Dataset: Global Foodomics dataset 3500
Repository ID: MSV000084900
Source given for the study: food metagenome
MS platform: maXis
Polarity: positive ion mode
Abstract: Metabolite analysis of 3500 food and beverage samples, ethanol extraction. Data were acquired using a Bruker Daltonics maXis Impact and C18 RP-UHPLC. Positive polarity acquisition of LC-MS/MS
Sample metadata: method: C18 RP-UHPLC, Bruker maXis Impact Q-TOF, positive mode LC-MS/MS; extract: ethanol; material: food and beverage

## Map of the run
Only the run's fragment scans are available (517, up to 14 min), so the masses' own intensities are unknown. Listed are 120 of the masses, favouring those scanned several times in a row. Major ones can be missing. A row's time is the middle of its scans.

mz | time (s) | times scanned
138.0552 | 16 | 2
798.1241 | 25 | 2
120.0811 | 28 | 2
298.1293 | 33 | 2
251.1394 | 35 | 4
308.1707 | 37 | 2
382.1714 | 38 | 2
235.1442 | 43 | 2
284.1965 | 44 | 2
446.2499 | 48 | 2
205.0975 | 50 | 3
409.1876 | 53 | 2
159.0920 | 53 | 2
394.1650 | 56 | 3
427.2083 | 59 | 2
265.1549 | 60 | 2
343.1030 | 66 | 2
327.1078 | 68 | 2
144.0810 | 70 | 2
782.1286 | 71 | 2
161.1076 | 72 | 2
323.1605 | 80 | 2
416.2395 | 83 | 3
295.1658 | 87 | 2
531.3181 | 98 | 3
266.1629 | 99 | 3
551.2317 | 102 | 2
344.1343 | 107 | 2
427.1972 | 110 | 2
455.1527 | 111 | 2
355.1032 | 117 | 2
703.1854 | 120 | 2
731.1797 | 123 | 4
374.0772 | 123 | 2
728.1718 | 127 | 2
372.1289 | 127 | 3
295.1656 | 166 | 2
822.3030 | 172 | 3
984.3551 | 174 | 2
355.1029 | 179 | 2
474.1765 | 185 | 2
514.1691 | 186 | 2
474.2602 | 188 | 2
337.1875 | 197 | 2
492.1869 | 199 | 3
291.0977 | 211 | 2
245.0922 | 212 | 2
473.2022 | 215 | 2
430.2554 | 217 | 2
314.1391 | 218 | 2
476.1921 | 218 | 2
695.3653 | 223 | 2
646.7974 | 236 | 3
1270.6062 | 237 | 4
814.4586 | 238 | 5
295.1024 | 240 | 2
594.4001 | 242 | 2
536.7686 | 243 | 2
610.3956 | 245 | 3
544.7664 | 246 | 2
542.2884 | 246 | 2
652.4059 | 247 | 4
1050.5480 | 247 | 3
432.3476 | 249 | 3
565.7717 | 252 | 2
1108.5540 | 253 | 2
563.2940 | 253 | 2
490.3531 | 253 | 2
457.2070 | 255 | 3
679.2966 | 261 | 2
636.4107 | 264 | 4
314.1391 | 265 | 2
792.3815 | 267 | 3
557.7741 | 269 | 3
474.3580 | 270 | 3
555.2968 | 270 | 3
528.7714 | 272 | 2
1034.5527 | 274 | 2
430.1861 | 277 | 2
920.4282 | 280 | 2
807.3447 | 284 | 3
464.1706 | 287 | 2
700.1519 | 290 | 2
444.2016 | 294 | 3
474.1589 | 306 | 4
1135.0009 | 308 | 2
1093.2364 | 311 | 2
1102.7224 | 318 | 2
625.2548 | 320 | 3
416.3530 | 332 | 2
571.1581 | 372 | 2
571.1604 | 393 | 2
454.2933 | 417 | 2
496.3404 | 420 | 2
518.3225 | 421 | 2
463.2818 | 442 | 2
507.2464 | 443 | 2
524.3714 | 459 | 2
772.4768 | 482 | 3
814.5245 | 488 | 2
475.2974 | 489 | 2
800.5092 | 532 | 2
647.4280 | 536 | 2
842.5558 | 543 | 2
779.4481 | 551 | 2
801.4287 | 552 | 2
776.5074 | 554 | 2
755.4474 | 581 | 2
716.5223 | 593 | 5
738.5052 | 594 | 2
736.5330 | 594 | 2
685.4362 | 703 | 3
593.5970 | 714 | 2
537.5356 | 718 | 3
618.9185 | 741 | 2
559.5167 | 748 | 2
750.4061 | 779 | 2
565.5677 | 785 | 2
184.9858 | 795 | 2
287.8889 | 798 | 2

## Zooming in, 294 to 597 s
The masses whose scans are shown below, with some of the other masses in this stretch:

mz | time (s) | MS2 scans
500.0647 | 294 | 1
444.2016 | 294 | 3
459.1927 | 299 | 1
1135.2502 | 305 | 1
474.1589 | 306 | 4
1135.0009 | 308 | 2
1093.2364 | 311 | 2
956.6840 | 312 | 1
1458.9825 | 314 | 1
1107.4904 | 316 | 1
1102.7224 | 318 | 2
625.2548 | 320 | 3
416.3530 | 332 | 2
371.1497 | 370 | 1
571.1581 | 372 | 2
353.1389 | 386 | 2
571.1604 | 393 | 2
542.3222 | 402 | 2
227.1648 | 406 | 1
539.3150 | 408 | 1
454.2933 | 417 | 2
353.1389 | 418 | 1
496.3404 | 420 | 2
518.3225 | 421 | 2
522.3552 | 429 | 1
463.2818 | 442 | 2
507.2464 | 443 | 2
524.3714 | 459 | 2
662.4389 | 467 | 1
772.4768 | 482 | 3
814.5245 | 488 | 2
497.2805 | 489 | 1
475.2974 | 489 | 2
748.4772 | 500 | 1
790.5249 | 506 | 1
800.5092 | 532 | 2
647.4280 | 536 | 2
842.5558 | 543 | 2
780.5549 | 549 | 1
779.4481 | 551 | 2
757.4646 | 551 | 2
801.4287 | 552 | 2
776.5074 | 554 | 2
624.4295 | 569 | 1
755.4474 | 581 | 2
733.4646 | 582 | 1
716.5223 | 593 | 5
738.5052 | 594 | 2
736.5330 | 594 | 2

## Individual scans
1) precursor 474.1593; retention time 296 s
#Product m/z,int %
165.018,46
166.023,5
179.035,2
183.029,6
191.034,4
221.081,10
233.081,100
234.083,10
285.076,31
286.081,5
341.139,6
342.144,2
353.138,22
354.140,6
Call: Tentative composition C24H28NO7S+. Confidence 0.75.

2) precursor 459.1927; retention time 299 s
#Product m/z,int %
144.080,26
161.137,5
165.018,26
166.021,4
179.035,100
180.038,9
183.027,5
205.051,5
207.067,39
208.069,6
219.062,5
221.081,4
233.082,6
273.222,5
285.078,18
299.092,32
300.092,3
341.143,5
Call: Ion C27H27N2O5+, likely [M+H]+ of C27H26N2O5; structure open. A better scan would help confirm this. Confidence 0.88.

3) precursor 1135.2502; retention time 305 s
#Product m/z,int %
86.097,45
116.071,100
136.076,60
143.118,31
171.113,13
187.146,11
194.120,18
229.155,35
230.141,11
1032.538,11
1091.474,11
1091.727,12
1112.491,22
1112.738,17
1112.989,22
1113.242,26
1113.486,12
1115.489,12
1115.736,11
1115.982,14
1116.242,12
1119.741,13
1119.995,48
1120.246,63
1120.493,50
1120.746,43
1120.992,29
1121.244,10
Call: Fragments with one fitting formula: 171.113 C8H15N2O2+, 136.076 C8H10NO+, 116.071 C5H10NO2+, 86.097 C5H12N+. Often a marker: 136.076 (tyrosine immonium), 86.097 (leucine or isoleucine immonium); isomers are possible.

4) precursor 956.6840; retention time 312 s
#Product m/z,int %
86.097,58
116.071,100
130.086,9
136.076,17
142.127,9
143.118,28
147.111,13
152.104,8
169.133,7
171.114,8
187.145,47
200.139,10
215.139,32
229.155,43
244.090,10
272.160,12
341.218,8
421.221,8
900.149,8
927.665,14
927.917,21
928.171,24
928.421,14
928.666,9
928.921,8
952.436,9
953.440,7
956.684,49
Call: Fragments with one fitting formula: 143.118 C7H15N2O+, 136.076 C8H10NO+, 130.086 C6H12NO2+, 116.071 C5H10NO2+. Often a marker: 136.076 (tyrosine immonium); isomers are possible.

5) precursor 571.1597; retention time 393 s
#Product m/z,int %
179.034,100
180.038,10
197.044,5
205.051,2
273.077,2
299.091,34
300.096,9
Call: Fragments: 299.091 C17H15O5+, 197.044 C9H9O5+, 179.034 C9H7O4+. Tentative composition C32H27O10+. Confidence 0.73.

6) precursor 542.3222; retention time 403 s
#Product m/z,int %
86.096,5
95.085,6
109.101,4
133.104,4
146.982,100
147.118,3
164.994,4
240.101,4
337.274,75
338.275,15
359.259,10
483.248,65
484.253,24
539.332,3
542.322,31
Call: Losses from the precursor: C3H9N to 483.248. Assigned product ions: 337.274 C21H37O3+, 146.982 C2H5NaO4P+. Ion C26H50NNaO7P+, likely [M+Na]+ of C26H50NO7P; structure open. Confidence 0.99.

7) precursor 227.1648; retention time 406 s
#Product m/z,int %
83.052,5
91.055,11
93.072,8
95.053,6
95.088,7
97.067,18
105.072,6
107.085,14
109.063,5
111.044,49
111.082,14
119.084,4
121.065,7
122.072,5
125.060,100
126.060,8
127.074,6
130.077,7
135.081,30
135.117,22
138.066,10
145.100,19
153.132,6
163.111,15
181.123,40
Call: Losses from the precursor: C2H6O to 181.123. Tentative composition C13H23O3+. This spectrum alone may not be enough to confirm it. Confidence 0.76.

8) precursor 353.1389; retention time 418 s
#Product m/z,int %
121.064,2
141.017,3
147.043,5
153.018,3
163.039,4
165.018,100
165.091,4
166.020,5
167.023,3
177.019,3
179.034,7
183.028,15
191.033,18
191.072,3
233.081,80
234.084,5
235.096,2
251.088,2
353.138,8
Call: Peaks explained: 233.081 C13H13O4+, 179.034 C9H7O4+, 165.018 C8H5O4+. Ion C21H21O5+, likely [M+H]+ of C21H20O5; structure open. Confidence 0.83.

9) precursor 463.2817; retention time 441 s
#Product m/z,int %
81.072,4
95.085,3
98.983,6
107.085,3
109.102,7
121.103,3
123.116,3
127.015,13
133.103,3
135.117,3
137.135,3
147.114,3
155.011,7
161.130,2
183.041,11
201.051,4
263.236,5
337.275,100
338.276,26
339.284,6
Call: Fragment formulas: 337.275 C21H37O3+, 127.015 C2H8O4P+. Tentatively CCCCCC=CCC=CCCCCCCCC(=O)OCC(O)COP(=O)(O)OCC or a related isomer (C23H43O7P, [M+H]+). Confidence 0.53. Class: Glycerophospholipids.
Structure candidates for C23H43O7P [M+H]+, most likely first: CCCCCC=CCC=CCCCCCCCC(=O)OCC(O)COP(=O)(O)OCC: 0.41; CCCCCC=CCC=CCCCCCCCC(=O)OC(CO)COP(=O)(O)OCC (in silico): 0.05; other: 0.54

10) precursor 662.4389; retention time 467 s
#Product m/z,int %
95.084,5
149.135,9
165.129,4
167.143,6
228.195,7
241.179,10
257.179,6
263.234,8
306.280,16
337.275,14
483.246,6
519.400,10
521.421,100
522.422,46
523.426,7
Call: Losses from the precursor: C2H8NO4P to 521.421. Tentative composition C34H65NO9P+.

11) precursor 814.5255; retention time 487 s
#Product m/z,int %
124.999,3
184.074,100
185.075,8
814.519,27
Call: Tentative composition C43H77NO11P+. Confidence 0.68.

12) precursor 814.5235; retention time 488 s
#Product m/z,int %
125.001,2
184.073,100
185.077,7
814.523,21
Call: Tentative composition C43H77NO11P+. Confidence 0.68.

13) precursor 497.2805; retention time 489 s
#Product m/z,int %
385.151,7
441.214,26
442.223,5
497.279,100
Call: The ion is C28H43NaO4P+. Another ion of the same compound would help confirm this.

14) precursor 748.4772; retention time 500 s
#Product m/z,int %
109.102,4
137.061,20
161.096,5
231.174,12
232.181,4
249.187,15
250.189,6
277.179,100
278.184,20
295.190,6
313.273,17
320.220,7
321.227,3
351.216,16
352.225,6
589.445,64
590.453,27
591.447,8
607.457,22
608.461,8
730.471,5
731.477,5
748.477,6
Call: Losses from the precursor: C2H8NO4P to 607.457. Fragments: 607.457 C36H63O7+, 589.445 C36H61O6+, 313.273 C19H37O3+. Tentative composition C38H71NO11P+. Confidence 0.59.

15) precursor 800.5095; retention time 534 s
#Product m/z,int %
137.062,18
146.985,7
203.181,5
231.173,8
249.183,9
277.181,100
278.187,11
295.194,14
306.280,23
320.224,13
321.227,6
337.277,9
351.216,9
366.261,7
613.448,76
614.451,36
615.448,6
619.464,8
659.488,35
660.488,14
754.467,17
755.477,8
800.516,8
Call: Losses from the precursor: C2H6O to 754.467, C2H8NO4P to 659.488.

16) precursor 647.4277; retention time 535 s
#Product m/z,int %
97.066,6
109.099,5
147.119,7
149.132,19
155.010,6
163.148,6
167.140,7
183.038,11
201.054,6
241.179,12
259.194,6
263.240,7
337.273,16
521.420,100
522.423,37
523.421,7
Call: Fragment formulas: 521.420 C32H57O5+, 149.132 C11H17+. Ion C34H64O9P+, likely [M+H]+ of C34H63O9P; structure open. Confidence 0.75.
Structure candidates for C34H63O9P [M+H]+, most likely first: CCCCCC=CCC=CCCCCCCCC(=O)OC(COC(=O)CCCCCCCCCCO)COP(=O)(O)OCC (in silico): 0.11; CCCCCC=CCC=CCCCCCCCC(=O)OCC(COP(=O)(O)OCC)OC(=O)CCCCCCCCCCO (in silico): 0.05; other: 0.84

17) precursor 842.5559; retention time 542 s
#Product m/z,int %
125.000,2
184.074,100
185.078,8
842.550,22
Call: Tentative composition C45H81NO11P+. Confidence 0.58.

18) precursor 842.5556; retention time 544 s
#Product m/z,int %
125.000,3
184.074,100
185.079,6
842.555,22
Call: Tentative composition C45H81NO11P+. Confidence 0.58.

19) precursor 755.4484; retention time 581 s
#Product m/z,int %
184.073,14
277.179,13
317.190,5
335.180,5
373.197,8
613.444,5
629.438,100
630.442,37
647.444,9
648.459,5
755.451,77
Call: Formula candidates: C38H69NaO11P+ 0.16.

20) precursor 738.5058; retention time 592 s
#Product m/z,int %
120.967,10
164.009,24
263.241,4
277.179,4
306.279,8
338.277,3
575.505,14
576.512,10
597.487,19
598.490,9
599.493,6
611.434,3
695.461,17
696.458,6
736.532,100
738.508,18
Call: Losses from the precursor: C2H8NO4P to 597.487. Tentative composition C39H74NNaO8P+.

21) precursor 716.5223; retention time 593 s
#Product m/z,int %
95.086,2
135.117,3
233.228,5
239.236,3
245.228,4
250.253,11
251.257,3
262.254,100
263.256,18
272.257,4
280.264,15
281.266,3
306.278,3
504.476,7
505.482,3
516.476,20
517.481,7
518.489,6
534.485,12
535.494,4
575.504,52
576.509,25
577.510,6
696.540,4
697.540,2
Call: Assigned ions: 575.504 C37H67O4+, 504.476 C33H62NO2+, 280.264 C18H34NO+, 262.254 C18H32N+, 250.253 C17H32N+. [M+H]+ of PE 34:2, C39H74NO8P (rule-based lipid annotation).

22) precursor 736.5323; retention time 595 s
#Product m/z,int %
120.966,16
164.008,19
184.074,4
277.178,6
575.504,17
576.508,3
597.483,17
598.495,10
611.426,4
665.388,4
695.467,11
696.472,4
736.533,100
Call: Tentative composition C42H75NO7P+. A better scan would help confirm this.

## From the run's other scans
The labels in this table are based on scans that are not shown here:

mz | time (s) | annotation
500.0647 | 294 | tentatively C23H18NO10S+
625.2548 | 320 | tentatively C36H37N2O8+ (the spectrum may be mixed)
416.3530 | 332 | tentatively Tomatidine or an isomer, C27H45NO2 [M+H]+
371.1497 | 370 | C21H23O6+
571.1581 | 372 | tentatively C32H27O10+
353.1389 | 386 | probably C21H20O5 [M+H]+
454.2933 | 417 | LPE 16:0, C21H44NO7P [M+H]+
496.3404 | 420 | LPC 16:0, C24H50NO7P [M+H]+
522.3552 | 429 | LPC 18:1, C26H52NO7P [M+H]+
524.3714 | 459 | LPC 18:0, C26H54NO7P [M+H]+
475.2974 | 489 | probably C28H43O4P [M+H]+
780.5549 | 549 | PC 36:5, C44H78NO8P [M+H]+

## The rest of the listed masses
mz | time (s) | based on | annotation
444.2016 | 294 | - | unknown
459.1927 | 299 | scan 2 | probably C27H26N2O5 [M+H]+
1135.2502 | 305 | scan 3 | unknown
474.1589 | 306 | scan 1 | tentatively C24H28NO7S+
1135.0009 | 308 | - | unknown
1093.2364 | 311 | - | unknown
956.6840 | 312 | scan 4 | unknown
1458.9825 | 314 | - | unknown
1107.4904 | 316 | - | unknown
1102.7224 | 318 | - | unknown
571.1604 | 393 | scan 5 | tentatively C32H27O10+
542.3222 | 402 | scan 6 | probably C26H50NO7P [M+Na]+
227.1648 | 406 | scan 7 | tentatively C13H23O3+
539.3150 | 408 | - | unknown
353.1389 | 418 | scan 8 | probably C21H20O5 [M+H]+
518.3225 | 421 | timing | probably [M+Na]+ of the molecule that gives 496.3404 (LPC 16:0)
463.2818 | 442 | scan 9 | tentatively CCCCCC=CCC=CCCCCCCCC(=O)OCC(O)COP(=O)(O)OCC or an isomer, C23H43O7P [M+H]+
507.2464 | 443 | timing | probably [M+2Na-H]+ of the molecule that gives 463.2818 (tentatively CCCCCC=CCC=CCCCCCCCC(=O)OCC(O)COP(=O)(O)OCC or an isomer)
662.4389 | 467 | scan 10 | tentatively C34H65NO9P+
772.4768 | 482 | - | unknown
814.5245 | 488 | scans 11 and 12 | tentatively C43H77NO11P+
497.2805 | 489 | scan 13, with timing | probably [M+Na]+ of the molecule that gives 475.2974 (C28H43O4P)
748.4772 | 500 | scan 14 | tentatively C38H71NO11P+
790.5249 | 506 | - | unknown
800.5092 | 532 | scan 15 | unknown
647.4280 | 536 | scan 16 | probably C34H63O9P [M+H]+
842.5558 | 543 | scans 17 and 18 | tentatively C45H81NO11P+
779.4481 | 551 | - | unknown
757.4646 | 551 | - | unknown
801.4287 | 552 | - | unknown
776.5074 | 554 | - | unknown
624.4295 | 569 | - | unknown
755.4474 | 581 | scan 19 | unknown
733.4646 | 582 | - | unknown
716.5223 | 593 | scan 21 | PE 34:2, C39H74NO8P [M+H]+
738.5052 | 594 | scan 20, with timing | probably [M+Na]+ of the molecule that gives 716.5223 (PE 34:2)
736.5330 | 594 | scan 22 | tentatively C42H75NO7P+

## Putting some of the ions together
- At 420 s, 2 masses probably come from one molecule, LPC 16:0 (C24H50NO7P): 496.3404 [M+H]+ and 518.3225 [M+Na]+.
- At 442 s, 2 masses probably come from one molecule, tentatively CCCCCC=CCC=CCCCCCCCC(=O)OCC(O)COP(=O)(O)OCC or an isomer (C23H43O7P): 463.2818 [M+H]+ and 507.2464 [M+2Na-H]+.
- At 489 s, 2 masses probably come from one molecule, C28H43O4P: 475.2974 [M+H]+ and 497.2805 [M+Na]+.
- At 593 s, 2 masses probably come from one molecule, PE 34:2 (C39H74NO8P): 716.5223 [M+H]+ and 738.5052 [M+Na]+.